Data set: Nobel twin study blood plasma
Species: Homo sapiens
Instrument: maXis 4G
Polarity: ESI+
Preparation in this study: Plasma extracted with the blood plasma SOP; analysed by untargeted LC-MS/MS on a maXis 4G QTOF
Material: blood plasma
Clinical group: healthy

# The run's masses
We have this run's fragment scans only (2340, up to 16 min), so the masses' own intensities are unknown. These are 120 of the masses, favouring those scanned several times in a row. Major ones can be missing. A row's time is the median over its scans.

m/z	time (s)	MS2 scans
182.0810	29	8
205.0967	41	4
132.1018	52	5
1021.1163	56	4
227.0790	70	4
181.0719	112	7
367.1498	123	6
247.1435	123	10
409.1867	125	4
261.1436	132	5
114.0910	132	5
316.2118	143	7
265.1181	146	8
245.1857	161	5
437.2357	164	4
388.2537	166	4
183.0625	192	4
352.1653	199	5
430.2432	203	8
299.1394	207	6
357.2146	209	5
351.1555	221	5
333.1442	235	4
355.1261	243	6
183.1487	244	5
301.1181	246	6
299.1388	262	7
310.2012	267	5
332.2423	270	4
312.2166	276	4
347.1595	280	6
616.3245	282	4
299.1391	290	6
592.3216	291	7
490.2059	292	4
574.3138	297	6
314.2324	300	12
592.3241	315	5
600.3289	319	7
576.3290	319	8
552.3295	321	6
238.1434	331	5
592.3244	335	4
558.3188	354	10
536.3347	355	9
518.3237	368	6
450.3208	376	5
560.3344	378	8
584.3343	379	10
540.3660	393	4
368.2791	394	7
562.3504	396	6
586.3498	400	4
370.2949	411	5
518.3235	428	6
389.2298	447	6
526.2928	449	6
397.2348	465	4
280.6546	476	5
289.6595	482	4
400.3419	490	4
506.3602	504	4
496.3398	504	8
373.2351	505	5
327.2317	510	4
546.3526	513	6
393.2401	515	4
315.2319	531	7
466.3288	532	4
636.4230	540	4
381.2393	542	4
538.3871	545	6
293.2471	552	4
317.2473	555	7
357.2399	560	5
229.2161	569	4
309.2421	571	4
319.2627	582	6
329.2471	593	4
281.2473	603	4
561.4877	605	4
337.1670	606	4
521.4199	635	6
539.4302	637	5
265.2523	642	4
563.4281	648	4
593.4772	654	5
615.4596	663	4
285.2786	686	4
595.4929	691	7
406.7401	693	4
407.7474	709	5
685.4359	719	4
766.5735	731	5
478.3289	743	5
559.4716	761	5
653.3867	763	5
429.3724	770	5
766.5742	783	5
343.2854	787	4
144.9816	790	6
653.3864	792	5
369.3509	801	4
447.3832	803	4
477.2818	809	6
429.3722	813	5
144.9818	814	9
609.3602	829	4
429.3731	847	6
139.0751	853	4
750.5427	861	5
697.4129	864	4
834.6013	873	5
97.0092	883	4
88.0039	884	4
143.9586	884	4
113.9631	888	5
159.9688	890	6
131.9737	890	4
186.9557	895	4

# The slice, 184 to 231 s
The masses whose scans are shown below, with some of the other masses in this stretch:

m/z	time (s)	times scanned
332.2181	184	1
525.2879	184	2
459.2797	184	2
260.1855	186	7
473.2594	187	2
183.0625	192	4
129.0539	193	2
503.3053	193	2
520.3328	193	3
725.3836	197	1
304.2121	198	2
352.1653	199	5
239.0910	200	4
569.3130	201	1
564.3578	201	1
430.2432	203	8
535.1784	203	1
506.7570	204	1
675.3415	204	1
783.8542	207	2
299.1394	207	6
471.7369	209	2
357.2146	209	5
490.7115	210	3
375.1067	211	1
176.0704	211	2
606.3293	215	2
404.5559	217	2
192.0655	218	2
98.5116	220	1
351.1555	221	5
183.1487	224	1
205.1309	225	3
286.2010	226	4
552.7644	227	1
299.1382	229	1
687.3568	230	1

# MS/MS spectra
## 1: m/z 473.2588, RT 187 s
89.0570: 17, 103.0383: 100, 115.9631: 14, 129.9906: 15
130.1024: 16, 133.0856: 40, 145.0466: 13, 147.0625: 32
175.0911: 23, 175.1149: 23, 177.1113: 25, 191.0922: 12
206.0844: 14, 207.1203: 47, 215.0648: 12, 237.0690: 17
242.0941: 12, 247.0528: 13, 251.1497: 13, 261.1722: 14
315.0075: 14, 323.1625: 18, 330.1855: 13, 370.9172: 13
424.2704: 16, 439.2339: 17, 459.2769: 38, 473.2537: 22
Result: Tentative composition C20H41O12+. Some main peaks are unassigned, so the spectrum may be mixed.

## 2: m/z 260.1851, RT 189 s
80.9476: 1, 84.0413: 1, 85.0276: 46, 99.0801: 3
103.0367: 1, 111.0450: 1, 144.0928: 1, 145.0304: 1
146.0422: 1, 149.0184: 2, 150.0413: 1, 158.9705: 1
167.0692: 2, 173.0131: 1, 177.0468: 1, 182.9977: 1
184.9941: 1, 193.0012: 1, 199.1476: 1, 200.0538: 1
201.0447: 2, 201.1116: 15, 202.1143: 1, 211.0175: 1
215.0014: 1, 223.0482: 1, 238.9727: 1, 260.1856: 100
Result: Composition C13H26NO4+; not identified further. (p = 1.00).
Peak assignments: m/z 260.1856 precursor | m/z 201.1116 C10H17O4+ (loss of C3H9N) | m/z 99.0801 C6H11O+ (loss of C7H15NO3) | m/z 85.0276 C4H5O2+ (loss of C9H21NO2)

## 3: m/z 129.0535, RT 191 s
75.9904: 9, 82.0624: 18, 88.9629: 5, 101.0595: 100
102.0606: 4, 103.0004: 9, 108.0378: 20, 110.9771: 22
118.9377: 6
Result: Precursor loses CO to 101.0595. Small ions: 101.0595 C5H9O2+. Formula: undetermined. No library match.

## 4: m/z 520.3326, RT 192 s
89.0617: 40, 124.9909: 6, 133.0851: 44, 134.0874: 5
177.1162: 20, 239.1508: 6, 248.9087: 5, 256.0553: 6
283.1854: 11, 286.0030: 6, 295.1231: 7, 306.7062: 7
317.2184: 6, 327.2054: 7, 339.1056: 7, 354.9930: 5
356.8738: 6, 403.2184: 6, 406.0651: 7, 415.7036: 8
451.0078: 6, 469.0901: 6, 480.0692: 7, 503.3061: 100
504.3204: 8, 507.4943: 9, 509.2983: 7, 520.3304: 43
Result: undecaethylene glycol, OCCOCCOCCOCCOCCOCCOCCOCCOCCOCCOCCO; C22H46O12, [M+NH4]+. No standard was run. (p = 0.92).
Peak assignments: m/z 520.3304 precursor | m/z 503.3061 C22H47O12+ (loss of NH3) | m/z 133.0851 C6H13O3+
Structure candidates for C22H46O12 [M+NH4]+, most likely first: undecaethylene glycol, OCCOCCOCCOCCOCCOCCOCCOCCOCCOCCOCCO, p=92% | not listed, p=8%

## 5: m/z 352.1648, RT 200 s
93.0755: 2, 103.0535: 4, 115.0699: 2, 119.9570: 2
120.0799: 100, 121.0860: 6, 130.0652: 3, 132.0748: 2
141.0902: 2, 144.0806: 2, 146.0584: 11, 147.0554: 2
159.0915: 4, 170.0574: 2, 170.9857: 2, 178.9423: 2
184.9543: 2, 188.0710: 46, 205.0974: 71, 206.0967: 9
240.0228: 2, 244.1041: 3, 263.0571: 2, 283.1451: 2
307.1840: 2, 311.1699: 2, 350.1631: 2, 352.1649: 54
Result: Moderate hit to H-phe-trp-oh, NC(Cc1ccccc1)C(=O)NC(Cc1c[nH]c2ccccc12)C(=O)O; C20H21N3O3 as [M+H]+. The formula is firmer than the structure.
Peak assignments: m/z 352.1649 precursor | m/z 205.0974 C11H13N2O2+ (loss of C9H9NO) | m/z 188.0710 C11H10NO2+ (loss of C9H12N2O) | m/z 159.0915 C10H11N2+ (loss of C10H11NO3) | m/z 130.0652 C9H8N+ | m/z 120.0799 C8H10N+ | m/z 103.0535 C8H7+

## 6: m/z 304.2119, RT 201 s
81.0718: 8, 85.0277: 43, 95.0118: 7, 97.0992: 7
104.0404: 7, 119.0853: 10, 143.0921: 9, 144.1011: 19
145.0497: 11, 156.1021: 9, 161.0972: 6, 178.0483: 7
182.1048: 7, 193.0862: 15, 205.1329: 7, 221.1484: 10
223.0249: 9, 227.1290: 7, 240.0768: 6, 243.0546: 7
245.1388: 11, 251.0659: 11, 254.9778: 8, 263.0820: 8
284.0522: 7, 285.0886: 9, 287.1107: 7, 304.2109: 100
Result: Level 3: CAR 8:0;O | C15H29NO5 | [M+H]+.
Peak assignments: m/z 304.2109 precursor | m/z 245.1388 C12H21O5+ (loss of C3H9N) | m/z 156.1021 C8H14NO2+ (loss of C7H16O3) | m/z 145.0497 C6H9O4+ (loss of C9H21NO) | m/z 144.1011 C7H14NO2+ (loss of C8H16O3) | m/z 119.0853 C9H11+ | m/z 95.0118 C5H3O2+ | m/z 85.0277 C4H5O2+

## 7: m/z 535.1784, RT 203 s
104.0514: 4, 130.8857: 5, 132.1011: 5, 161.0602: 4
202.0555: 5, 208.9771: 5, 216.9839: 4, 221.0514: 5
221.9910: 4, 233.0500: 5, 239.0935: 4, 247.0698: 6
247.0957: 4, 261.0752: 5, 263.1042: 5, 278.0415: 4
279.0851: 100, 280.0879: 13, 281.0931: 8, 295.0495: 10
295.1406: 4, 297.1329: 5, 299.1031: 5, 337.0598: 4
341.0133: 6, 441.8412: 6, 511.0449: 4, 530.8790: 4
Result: Tentative composition C24H32NaO12+. A better scan would help confirm this. (p = 0.77).
Peak assignments: m/z 341.0133 C13H9O11+ (loss of C11H23NaO) | m/z 297.1329 C15H21O6+ | m/z 279.0851 C14H15O6+ | m/z 263.1042 C16H16NaO2+ | m/z 261.0752 C14H13O5+ | m/z 247.0957 C14H15O4+

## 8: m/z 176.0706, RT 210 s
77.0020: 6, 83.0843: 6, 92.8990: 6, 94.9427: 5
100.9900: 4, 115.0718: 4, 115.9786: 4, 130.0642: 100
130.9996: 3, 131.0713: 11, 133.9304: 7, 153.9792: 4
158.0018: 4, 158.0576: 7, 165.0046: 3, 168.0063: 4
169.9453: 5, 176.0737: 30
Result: C10H10NO2+; most likely C10H9NO2 as [M+H]+. No structure assigned. A better scan would help confirm this. (p = 0.92).
Peak assignments: m/z 130.0642 C9H8N+ (loss of CH2O2)

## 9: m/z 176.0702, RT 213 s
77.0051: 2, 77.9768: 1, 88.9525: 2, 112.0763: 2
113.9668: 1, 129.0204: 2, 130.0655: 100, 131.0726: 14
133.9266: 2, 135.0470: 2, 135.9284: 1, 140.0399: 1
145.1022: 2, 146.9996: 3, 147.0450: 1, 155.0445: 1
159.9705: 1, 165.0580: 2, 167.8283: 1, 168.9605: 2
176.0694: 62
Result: C10H10NO2+; most likely C10H9NO2 as [M+H]+. No structure assigned. (p = 0.97). Class: Indoles and derivatives.
Peak assignments: m/z 176.0694 precursor | m/z 131.0726 C9H9N+• | m/z 130.0655 C9H8N+ (loss of CH2O2)
Structure candidates for C10H9NO2 [M+H]+, most likely first: Indole-3-acetic acid, O=C(O)Cc1c[nH]c2ccccc12, p=44% | not listed, p=56%

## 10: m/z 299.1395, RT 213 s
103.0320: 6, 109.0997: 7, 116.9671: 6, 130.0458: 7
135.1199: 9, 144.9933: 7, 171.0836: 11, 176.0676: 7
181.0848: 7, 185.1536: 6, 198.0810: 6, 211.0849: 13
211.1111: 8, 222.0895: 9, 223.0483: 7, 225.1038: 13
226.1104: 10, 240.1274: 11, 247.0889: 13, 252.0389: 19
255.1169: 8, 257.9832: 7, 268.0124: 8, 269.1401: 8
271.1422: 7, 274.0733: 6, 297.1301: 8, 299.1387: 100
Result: Tentative composition C17H19N2O3+. A better scan would help confirm this.

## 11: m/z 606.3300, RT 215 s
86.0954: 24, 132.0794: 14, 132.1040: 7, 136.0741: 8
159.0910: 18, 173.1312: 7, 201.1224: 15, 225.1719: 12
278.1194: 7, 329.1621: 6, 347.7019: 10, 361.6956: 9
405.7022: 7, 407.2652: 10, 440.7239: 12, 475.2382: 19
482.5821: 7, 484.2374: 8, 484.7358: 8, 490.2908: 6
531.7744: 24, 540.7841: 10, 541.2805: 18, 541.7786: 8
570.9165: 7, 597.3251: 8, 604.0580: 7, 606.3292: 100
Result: Small ions: 173.1312 C13H17+, 159.0910 C10H11N2+, 86.0954 C5H12N+. Often a marker: 159.0910 (tryptophan immonium), 86.0954 (leucine or isoleucine immonium); isomers are possible. Formula: undetermined. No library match.

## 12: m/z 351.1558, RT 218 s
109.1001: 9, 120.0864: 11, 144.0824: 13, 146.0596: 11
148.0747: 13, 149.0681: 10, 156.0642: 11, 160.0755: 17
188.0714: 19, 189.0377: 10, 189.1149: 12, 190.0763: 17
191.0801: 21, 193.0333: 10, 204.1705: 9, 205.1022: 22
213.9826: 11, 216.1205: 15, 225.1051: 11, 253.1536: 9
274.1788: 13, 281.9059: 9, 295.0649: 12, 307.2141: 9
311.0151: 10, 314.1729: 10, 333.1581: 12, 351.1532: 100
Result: Tentative composition C17H23N2O6+. A better scan would help confirm this.

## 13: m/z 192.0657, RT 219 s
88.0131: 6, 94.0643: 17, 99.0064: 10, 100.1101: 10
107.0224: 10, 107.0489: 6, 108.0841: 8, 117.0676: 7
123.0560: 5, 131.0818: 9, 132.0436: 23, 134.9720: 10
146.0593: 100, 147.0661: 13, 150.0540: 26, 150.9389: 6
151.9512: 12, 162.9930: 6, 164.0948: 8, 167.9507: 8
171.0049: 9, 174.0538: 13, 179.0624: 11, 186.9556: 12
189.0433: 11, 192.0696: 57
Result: Precursor loses H2O to 174.0538, C2H2O to 150.0540, CH2O2 to 146.0593, C2H4O2 to 132.0436. Formula candidates: C10H10NO3+, score 0.94. Top candidate: [M+H]+ of C10H9NO3. Under C10H10NO3+: peaks explained: 174.0538 C10H8NO2+, 150.0540 C8H8NO2+, 146.0593 C9H8NO+, 132.0436 C8H6NO+, 107.0489 C7H7O+, 99.0064 C4H3O3+, 94.0643 C6H8N+. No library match.

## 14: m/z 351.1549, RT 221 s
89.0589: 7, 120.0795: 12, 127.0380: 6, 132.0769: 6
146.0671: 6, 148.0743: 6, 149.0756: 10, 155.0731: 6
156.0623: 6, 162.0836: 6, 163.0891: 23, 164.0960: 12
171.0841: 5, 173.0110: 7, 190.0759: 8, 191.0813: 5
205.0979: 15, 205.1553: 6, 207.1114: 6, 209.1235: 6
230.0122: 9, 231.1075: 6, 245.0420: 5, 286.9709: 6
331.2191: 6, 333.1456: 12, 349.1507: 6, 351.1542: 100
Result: Tentative composition C17H23N2O6+. A better scan would help confirm this.

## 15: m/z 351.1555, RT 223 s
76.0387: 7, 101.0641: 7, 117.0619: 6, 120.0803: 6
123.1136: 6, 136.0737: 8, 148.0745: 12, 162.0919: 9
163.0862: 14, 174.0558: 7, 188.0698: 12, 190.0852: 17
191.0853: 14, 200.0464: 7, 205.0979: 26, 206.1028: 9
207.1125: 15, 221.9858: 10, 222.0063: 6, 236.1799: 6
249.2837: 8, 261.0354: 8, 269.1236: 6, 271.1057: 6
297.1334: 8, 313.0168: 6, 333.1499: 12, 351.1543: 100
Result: Tentative composition C17H23N2O6+. A better scan would help confirm this.

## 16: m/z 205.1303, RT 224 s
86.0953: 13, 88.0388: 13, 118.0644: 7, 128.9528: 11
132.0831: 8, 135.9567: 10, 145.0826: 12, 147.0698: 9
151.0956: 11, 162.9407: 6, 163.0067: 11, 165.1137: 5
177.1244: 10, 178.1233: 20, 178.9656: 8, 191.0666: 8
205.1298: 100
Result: Composition C10H18N2NaO+; not identified further. A better scan would help confirm this.

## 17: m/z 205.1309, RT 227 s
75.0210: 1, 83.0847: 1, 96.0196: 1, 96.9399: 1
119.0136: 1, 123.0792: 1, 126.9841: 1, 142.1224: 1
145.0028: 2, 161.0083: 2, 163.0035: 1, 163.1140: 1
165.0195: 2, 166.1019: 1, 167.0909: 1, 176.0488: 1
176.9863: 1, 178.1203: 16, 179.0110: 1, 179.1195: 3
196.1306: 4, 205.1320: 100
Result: Precursor loses HCN to 178.1203. Small ions: 142.1224 C8H16NO+, 83.0847 C6H11+. Formula: undetermined. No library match.

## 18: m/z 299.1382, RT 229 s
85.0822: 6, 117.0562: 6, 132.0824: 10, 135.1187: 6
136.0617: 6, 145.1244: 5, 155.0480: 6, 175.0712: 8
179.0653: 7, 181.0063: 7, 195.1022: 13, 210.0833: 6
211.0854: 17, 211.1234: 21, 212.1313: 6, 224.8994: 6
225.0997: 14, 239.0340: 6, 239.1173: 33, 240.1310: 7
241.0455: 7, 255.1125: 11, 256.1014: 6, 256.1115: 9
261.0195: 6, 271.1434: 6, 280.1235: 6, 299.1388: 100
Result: Tentative composition C17H19N2O3+.

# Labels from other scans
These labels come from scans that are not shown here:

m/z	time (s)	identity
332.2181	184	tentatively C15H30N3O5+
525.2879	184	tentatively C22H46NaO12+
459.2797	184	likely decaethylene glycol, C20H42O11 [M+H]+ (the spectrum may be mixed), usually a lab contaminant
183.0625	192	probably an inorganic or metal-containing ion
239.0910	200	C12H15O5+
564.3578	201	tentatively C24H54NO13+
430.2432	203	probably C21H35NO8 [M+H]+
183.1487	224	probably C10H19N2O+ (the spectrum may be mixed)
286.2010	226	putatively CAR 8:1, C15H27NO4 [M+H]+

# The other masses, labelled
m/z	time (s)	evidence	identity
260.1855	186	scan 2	C13H26NO4+
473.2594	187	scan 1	tentatively C20H41O12+ (the spectrum may be mixed)
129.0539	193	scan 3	no label
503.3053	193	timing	probably [M+H]+ of the molecule that gives 520.3328 (undecaethylene glycol), usually a lab contaminant
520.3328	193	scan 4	undecaethylene glycol, C22H46O12 [M+NH4]+, usually a lab contaminant
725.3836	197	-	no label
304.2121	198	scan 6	CAR 8:0;O, C15H29NO5 [M+H]+
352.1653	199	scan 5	tentatively H-phe-trp-oh or an isomer, C20H21N3O3 [M+H]+
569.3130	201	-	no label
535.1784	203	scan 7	tentatively C24H32NaO12+
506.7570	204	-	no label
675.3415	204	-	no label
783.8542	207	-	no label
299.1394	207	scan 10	tentatively C17H19N2O3+
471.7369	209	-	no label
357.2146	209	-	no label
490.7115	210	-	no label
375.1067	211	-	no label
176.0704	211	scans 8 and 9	probably C10H9NO2 [M+H]+
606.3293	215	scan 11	no label
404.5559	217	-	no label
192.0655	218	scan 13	no label
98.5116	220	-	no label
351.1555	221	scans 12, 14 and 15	tentatively C17H23N2O6+
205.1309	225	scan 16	probably C10H18N2NaO+
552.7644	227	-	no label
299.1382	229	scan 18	tentatively C17H19N2O3+
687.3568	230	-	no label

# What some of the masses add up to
- At 193 s, 2 masses probably come from one molecule, undecaethylene glycol (C22H46O12), usually a lab contaminant: 520.3328 [M+NH4]+ and 503.3053 [M+H]+.